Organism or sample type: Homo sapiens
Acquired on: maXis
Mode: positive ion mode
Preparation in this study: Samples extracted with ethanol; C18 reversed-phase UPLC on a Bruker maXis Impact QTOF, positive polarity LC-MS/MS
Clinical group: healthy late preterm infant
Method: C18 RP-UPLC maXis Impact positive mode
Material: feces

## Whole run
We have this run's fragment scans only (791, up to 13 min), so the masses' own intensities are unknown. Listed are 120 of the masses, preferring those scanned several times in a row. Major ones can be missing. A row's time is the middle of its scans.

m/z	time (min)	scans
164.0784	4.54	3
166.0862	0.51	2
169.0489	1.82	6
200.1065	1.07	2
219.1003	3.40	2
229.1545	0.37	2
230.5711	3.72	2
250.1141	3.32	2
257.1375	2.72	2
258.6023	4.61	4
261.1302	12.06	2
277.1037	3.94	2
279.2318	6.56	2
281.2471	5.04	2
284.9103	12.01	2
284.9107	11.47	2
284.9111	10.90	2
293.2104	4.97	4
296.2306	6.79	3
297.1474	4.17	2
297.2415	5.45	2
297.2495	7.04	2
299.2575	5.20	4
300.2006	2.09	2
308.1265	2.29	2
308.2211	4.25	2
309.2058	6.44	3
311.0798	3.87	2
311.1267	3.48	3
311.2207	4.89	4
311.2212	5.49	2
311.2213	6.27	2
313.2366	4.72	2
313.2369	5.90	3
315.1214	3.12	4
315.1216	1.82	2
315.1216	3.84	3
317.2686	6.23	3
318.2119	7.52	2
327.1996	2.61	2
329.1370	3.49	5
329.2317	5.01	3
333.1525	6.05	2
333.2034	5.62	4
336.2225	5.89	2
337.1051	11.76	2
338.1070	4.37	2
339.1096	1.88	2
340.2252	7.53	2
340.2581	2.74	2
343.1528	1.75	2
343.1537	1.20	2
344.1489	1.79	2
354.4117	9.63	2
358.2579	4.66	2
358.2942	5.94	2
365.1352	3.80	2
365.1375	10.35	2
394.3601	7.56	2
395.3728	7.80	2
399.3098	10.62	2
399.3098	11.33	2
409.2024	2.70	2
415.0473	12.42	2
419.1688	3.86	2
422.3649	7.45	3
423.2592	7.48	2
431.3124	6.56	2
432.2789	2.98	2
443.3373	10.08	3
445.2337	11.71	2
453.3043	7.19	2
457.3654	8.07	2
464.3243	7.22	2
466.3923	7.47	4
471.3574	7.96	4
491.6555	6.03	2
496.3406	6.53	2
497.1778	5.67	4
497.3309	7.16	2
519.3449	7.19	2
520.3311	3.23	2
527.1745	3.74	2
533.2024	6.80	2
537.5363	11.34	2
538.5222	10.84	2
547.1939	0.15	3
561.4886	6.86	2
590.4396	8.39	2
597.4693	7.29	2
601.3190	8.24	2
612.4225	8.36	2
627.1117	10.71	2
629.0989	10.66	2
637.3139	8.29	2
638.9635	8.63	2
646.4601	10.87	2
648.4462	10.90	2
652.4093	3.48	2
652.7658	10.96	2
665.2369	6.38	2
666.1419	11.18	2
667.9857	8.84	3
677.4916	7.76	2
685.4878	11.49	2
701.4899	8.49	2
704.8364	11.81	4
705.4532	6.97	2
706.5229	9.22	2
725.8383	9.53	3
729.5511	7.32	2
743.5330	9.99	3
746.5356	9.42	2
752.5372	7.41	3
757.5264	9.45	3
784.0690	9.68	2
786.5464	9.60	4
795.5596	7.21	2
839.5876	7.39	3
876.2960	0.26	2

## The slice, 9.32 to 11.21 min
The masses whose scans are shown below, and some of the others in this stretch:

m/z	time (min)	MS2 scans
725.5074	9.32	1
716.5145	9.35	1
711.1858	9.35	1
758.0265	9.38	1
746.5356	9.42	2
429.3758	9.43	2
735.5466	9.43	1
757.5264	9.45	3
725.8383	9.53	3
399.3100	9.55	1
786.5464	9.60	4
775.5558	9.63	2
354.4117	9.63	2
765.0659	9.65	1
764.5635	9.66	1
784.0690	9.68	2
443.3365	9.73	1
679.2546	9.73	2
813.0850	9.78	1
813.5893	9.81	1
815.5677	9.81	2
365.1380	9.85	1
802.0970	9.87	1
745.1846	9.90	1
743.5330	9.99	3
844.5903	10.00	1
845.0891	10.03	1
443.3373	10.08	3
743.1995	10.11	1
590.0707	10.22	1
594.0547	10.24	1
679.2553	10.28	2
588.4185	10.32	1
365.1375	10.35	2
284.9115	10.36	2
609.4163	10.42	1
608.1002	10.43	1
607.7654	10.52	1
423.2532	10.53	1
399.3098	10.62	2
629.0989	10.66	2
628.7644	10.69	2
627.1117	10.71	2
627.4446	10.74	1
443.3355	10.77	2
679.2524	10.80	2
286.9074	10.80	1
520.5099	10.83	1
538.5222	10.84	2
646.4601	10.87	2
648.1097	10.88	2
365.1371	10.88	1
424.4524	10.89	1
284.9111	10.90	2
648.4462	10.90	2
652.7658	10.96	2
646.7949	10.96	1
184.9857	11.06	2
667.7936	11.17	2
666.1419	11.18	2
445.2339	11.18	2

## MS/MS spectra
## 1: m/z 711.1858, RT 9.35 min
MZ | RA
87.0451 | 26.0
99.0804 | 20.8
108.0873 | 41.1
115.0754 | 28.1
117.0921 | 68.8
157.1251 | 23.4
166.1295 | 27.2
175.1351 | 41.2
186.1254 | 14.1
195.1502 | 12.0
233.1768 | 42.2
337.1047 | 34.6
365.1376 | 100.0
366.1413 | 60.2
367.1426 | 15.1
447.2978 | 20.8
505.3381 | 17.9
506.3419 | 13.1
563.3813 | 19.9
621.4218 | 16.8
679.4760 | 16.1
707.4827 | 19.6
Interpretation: By mass alone: 117.0921 C6H13O2+, 87.0451 C4H7O2+.

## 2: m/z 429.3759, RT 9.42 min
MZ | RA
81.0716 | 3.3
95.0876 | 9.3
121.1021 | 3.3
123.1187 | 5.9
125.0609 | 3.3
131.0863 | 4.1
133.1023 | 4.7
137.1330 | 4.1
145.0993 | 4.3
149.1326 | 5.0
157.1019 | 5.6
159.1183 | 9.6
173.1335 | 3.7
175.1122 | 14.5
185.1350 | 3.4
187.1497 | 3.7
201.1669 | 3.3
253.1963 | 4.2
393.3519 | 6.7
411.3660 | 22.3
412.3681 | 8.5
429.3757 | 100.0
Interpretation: Tentatively CCC(CCC(C)C1CCC2C3C(=O)C=C4CC(O)CCC4(C)C3CCC12C)C(C)C or a related isomer (C29H48O2, [M+H]+).
Structure candidates for C29H48O2 [M+H]+, most likely first: CCC(CCC(C)C1CCC2C3C(=O)C=C4CC(O)CCC4(C)C3CCC12C)C(C)C: 0.35; CCC(CCC(C)C1CCC2C3C(C=O)=C4CC(O)CCC4(C)C3CCC12C)C(C)C: 0.07; Stigmastane-3,6-dione, CCC(CCC(C)C1CCC2C3CC(=O)C4CC(=O)CCC4(C)C3CCC12C)C(C)C: 0.05; none of these: 0.53
Peaks: 429.3757: precursor; 411.3660: C29H47O+ loss of H2O; 393.3519: C29H45+ loss of 2 H2O; 187.1497: C14H19+; 175.1122: C12H15O+; 173.1335: C13H17+; 159.1183: C12H15+; 157.1019: C12H13+; 149.1326: C11H17+; 137.1330: C10H17+; 133.1023: C10H13+; 131.0863: C10H11+; 125.0609: C7H9O2+; 121.1021: C9H13+

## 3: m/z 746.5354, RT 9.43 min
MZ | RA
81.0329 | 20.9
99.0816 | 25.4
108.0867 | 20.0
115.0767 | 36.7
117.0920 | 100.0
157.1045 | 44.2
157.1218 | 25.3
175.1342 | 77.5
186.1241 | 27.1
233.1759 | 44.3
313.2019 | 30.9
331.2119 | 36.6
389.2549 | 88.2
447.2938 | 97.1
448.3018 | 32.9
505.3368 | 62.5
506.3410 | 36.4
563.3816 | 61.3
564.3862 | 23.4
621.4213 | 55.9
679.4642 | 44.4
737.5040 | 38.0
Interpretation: By mass alone: 117.0920 C6H13O2+, 115.0767 C6H11O2+, 99.0816 C6H11O+.

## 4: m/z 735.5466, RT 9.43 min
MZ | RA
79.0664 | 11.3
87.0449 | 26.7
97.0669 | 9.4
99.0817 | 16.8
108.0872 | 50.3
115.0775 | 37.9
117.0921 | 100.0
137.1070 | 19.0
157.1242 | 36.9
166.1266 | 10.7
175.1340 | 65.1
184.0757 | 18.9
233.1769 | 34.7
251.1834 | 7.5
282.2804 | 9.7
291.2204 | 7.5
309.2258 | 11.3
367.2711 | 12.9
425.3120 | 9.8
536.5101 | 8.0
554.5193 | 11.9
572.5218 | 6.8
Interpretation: Tentative composition C42H76N2O6P+. This scan alone may not settle the call.
Peaks: 425.3120: C20H46N2O5P+; 367.2711: C17H40N2O4P+; 282.2804: C18H36NO+; 184.0757: C12H10NO+; 175.1340: C9H19O3+; 137.1070: C8H13N2+; 117.0921: C6H13O2+; 99.0817: C6H11O+; 87.0449: C4H7O2+

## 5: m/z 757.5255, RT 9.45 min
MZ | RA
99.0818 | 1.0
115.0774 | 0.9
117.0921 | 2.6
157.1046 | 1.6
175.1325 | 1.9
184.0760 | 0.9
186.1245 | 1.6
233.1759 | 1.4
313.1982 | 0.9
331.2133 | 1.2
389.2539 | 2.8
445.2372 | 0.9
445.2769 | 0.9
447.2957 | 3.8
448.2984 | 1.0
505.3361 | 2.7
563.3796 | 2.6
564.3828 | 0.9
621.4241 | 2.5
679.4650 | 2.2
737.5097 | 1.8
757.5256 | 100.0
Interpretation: Tentative composition C42H75N2NaO6P+. Another ion of the same compound would help confirm this.
Peaks: 757.5256: precursor; 505.3361: C23H51N2NaO6P+; 186.1245: C11H17NNa+; 184.0760: C12H10NO+; 175.1325: C9H19O3+; 117.0921: C6H13O2+; 99.0818: C6H11O+

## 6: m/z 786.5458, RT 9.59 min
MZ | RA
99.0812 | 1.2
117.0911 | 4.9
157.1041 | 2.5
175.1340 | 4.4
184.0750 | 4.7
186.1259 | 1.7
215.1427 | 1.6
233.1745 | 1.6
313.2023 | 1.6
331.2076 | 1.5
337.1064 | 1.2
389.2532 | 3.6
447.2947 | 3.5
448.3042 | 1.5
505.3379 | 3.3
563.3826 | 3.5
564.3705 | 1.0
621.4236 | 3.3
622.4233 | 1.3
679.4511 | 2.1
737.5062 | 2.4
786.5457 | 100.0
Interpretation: Tentative composition C44H78NNaO7P+. Another ion of the same compound would help confirm this.
Peaks: 786.5457: precursor; 621.4236: C34H63NaO6P+; 233.1745: C12H25O4+; 186.1259: C11H17NNa+; 175.1340: C9H19O3+; 117.0911: C6H13O2+; 99.0812: C6H11O+

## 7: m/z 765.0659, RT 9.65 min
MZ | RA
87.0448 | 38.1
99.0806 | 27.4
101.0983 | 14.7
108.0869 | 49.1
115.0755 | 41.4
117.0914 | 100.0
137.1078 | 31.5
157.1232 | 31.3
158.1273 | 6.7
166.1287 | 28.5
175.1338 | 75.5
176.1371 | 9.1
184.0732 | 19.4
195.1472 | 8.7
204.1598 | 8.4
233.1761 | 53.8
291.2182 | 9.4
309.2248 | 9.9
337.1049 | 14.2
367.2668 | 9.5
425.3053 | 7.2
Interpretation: By mass alone: 137.1078 C8H13N2+, 87.0448 C4H7O2+.

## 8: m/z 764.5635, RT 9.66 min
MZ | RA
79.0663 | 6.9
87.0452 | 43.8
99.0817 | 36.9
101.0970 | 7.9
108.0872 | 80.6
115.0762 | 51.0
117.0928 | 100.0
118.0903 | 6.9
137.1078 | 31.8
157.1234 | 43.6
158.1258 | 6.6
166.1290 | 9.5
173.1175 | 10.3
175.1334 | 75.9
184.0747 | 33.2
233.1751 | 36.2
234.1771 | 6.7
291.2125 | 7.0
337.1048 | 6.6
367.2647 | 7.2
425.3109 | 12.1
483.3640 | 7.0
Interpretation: Tentative composition C44H79NO7P+. This scan alone may not settle the call.
Peaks: 367.2647: C25H35O2+; 291.2125: C22H27+; 233.1751: C12H25O4+; 175.1334: C9H19O3+; 173.1175: C9H17O3+; 157.1234: C9H17O2+; 115.0762: C6H11O2+; 101.0970: C6H13O+; 99.0817: C6H11O+; 87.0452: C4H7O2+

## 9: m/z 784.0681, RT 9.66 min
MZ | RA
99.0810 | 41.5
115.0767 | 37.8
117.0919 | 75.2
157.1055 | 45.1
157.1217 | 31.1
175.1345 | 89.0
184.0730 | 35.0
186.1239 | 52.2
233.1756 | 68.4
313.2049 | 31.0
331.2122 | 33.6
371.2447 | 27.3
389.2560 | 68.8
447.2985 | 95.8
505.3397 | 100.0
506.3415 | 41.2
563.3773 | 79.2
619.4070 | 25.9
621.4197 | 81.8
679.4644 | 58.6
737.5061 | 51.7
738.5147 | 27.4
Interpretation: By mass alone: 117.0919 C6H13O2+, 115.0767 C6H11O2+.

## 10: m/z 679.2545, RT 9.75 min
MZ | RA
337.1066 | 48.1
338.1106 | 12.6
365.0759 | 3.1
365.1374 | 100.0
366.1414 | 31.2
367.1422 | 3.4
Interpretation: Candidate ion formulas, none certain: C28H43N2O17+, score 0.08.

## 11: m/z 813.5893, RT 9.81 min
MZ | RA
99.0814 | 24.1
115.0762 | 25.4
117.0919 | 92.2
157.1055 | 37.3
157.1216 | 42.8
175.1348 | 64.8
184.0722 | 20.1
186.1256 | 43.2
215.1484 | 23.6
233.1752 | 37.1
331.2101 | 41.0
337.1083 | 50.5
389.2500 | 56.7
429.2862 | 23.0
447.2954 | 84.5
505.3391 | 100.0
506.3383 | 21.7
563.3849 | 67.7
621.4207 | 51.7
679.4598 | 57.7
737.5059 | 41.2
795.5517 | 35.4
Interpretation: By mass alone: 117.0919 C6H13O2+, 99.0814 C6H11O+.

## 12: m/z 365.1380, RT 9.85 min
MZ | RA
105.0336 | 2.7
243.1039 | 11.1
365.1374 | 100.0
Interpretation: Tentative composition C20H22NaO5+.
Structure candidates for C20H22O5 [M+Na]+, most likely first: Di(propylene glycol) dibenzoate, CC(COCC(C)OC(=O)c1ccccc1)OC(=O)c1ccccc1: 0.29; 2-(2-benzoyloxypropoxy)propyl benzoate, CC(COC(=O)c1ccccc1)OCC(C)OC(=O)c1ccccc1: 0.09; 3-(3-benzoyloxypropoxy)propyl benzoate, O=C(OCCCOCCCOC(=O)c1ccccc1)c1ccccc1: 0.06; [2-(benzoyloxymethyl)-2-(hydroxymethyl)butyl] benzoate, CCC(CO)(COC(=O)c1ccccc1)COC(=O)c1ccccc1: 0.05; none of these: 0.51
Peaks: 365.1374: precursor; 243.1039: C15H15O3+; 105.0336: C7H5O+

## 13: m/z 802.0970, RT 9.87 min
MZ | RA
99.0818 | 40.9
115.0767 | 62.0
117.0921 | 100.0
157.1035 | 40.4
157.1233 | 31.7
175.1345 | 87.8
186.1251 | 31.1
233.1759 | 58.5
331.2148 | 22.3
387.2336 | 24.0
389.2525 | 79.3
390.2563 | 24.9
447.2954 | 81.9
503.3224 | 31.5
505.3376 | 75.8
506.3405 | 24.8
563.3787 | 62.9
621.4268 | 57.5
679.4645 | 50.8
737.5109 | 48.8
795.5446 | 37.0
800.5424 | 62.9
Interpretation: By mass alone: 157.1233 C9H17O2+, 117.0921 C6H13O2+, 115.0767 C6H11O2+, 99.0818 C6H11O+.

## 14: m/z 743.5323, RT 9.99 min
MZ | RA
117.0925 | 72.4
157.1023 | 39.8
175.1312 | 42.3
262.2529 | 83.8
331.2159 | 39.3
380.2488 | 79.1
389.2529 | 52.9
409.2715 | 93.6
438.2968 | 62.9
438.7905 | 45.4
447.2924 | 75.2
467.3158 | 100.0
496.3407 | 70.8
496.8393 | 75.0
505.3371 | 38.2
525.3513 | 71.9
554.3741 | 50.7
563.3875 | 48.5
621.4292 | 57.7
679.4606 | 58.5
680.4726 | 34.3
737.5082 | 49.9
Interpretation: By mass alone: 157.1023 C12H13+, 117.0925 C6H13O2+.

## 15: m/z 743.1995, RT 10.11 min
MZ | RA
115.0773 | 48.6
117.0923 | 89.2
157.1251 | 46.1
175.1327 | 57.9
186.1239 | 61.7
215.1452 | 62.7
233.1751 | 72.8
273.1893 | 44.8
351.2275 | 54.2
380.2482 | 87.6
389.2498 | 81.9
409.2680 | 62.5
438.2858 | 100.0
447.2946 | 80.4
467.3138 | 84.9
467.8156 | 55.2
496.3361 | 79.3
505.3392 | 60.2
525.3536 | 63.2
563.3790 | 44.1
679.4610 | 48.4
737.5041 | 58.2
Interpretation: By mass alone: 117.0923 C6H13O2+.

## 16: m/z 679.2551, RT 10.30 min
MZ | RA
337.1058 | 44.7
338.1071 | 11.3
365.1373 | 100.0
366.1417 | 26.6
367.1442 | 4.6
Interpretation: Candidate ion formulas, none certain: C31H44NaO15+, score 0.12; C28H43N2O17+, score 0.09.

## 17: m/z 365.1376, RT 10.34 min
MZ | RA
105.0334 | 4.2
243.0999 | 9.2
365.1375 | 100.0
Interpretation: Tentative composition C20H22NaO5+. This scan alone may not settle the call.
Peaks: 365.1375: precursor; 243.0999: C13H16NaO3+; 105.0334: C7H5O+

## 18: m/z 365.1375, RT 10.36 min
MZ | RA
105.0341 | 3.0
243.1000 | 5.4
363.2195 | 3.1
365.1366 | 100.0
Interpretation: Tentative composition C20H22NaO5+. This scan alone may not settle the call.
Peaks: 365.1366: precursor; 243.1000: C13H16NaO3+; 105.0341: C7H5O+

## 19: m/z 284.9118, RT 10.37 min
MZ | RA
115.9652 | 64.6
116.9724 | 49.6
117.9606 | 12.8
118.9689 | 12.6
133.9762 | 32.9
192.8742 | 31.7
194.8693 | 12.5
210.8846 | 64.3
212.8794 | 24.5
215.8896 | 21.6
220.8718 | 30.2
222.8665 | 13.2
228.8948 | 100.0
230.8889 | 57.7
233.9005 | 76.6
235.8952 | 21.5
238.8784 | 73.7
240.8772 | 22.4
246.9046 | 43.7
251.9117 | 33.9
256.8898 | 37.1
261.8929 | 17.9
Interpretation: Likely inorganic or metal-containing ion.

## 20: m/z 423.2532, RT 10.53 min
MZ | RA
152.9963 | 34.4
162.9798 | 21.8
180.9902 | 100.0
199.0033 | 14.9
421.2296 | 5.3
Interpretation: Tentative composition C20H40O7P+. This scan alone may not settle the call.
Structure candidates for C20H39O7P [M+H]+, most likely first: dibutyl 2-dibutoxyphosphorylbutanedioate, CCCCOC(=O)CC(C(=O)OCCCC)P(=O)(OCCCC)OCCCC: 0.23; (1,4-dioctoxy-1,4-dioxobutan-2-yl)phosphonic acid, CCCCCCCCOC(=O)CC(C(=O)OCCCCCCCC)P(=O)(O)O: 0.08; none of these: 0.69
Peaks: 180.9902: C4H6O6P+; 162.9798: C4H4O5P+; 152.9963: C3H6O5P+

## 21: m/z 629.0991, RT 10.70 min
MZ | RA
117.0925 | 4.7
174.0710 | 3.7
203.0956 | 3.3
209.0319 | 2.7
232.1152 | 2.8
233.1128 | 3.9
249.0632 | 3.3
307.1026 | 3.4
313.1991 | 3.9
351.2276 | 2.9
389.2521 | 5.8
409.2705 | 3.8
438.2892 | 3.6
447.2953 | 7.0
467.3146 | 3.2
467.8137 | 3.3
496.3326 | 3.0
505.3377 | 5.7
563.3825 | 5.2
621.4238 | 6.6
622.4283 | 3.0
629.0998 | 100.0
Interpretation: By mass alone: 117.0925 C6H13O2+.

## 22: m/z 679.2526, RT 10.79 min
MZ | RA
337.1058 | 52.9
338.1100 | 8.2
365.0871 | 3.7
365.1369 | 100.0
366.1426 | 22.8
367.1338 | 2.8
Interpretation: Candidate ion formulas, none certain: C40H39O10+, score 0.15.

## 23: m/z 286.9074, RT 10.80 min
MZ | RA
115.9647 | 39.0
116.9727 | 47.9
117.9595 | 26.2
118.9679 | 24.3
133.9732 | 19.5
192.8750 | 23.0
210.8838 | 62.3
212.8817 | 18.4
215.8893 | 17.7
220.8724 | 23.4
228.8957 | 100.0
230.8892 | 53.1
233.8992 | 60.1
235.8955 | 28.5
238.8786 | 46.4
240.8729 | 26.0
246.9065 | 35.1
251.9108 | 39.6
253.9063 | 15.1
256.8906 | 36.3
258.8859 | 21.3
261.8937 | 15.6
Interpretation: Likely inorganic or metal-containing ion.

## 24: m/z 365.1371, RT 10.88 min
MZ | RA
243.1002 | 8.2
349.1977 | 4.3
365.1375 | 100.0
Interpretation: Composition C20H22NaO5+; not identified further. This scan alone may not settle the call.

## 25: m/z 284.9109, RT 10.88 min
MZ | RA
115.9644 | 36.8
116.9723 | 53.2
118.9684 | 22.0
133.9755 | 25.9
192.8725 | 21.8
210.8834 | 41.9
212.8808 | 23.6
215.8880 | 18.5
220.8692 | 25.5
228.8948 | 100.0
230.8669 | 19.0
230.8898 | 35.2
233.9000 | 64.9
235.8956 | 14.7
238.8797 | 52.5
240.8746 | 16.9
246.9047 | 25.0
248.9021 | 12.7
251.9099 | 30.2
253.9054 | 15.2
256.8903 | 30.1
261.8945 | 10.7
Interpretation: Likely inorganic or metal-containing ion.

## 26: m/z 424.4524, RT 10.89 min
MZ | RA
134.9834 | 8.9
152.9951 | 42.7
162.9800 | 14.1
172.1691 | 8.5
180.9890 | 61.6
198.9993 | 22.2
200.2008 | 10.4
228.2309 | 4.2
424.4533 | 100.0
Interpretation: Composition C28H58NO+; not identified further. This scan alone may not settle the call. Much of the strong signal is not assigned to this ion.

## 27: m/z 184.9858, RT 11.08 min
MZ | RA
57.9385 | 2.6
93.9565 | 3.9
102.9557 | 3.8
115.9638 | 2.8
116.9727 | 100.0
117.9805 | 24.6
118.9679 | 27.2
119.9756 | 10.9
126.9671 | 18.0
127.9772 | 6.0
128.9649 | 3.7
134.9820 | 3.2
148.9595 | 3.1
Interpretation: Likely inorganic or metal-containing ion.

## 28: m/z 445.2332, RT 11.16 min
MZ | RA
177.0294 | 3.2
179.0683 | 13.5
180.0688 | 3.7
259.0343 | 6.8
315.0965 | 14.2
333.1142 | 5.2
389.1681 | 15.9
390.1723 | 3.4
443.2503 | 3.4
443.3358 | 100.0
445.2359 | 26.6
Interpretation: Tentative composition C20H39NaO7P+. Much of the strong signal is not assigned to this ion.

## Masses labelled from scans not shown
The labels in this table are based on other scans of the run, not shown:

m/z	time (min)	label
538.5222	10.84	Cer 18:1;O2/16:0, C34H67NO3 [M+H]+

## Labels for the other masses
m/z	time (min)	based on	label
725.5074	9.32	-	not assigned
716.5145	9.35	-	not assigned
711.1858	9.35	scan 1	not assigned
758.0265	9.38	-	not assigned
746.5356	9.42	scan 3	not assigned
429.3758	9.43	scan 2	tentatively CCC(CCC(C)C1CCC2C3C(=O)C=C4CC(O)CCC4(C)C3CCC12C)C(C)C or an isomer, C29H48O2 [M+H]+
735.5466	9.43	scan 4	tentatively C42H76N2O6P+
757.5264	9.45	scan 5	tentatively C42H75N2NaO6P+
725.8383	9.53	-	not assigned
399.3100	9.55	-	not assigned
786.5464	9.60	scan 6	tentatively C44H78NNaO7P+
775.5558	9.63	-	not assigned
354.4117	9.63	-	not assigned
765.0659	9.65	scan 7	not assigned
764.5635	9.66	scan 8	tentatively C44H79NO7P+
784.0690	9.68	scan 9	not assigned
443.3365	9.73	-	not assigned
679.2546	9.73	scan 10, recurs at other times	not assigned (perhaps background, or a peak's tail)
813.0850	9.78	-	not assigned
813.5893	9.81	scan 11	not assigned
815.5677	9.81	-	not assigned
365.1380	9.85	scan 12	tentatively C20H22NaO5+
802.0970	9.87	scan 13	not assigned
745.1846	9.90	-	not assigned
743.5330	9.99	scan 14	not assigned
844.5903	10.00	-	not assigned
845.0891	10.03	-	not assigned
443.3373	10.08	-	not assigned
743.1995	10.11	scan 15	not assigned
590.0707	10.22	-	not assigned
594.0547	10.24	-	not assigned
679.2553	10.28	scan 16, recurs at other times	not assigned (perhaps background, or a peak's tail)
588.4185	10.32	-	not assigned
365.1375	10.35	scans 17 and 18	tentatively C20H22NaO5+
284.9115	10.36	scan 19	probably an inorganic or metal-containing ion
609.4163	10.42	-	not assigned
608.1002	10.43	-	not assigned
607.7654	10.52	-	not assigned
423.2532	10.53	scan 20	tentatively C20H40O7P+
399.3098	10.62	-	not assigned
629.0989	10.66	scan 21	not assigned
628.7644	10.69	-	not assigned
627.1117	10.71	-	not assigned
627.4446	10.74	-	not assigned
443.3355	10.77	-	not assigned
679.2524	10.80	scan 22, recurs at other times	not assigned (perhaps background, or a peak's tail)
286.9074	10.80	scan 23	probably an inorganic or metal-containing ion
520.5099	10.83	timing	probably [M+H-H2O]+ of the molecule that gives 538.5222 (Cer 18:1;O2/16:0)
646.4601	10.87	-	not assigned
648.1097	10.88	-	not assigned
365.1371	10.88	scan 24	probably C20H22NaO5+
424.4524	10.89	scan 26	probably C28H58NO+ (the spectrum may be mixed)
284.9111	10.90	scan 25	probably an inorganic or metal-containing ion
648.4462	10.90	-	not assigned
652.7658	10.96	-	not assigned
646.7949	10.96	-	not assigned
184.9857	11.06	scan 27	probably an inorganic or metal-containing ion
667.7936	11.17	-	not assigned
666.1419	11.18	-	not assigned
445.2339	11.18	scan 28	tentatively C20H39NaO7P+ (the spectrum may be mixed)

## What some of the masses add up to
- At 10.84 min, 2 masses probably come from one molecule, Cer 18:1;O2/16:0 (C34H67NO3): 538.5222 [M+H]+ and 520.5099 [M+H-H2O]+.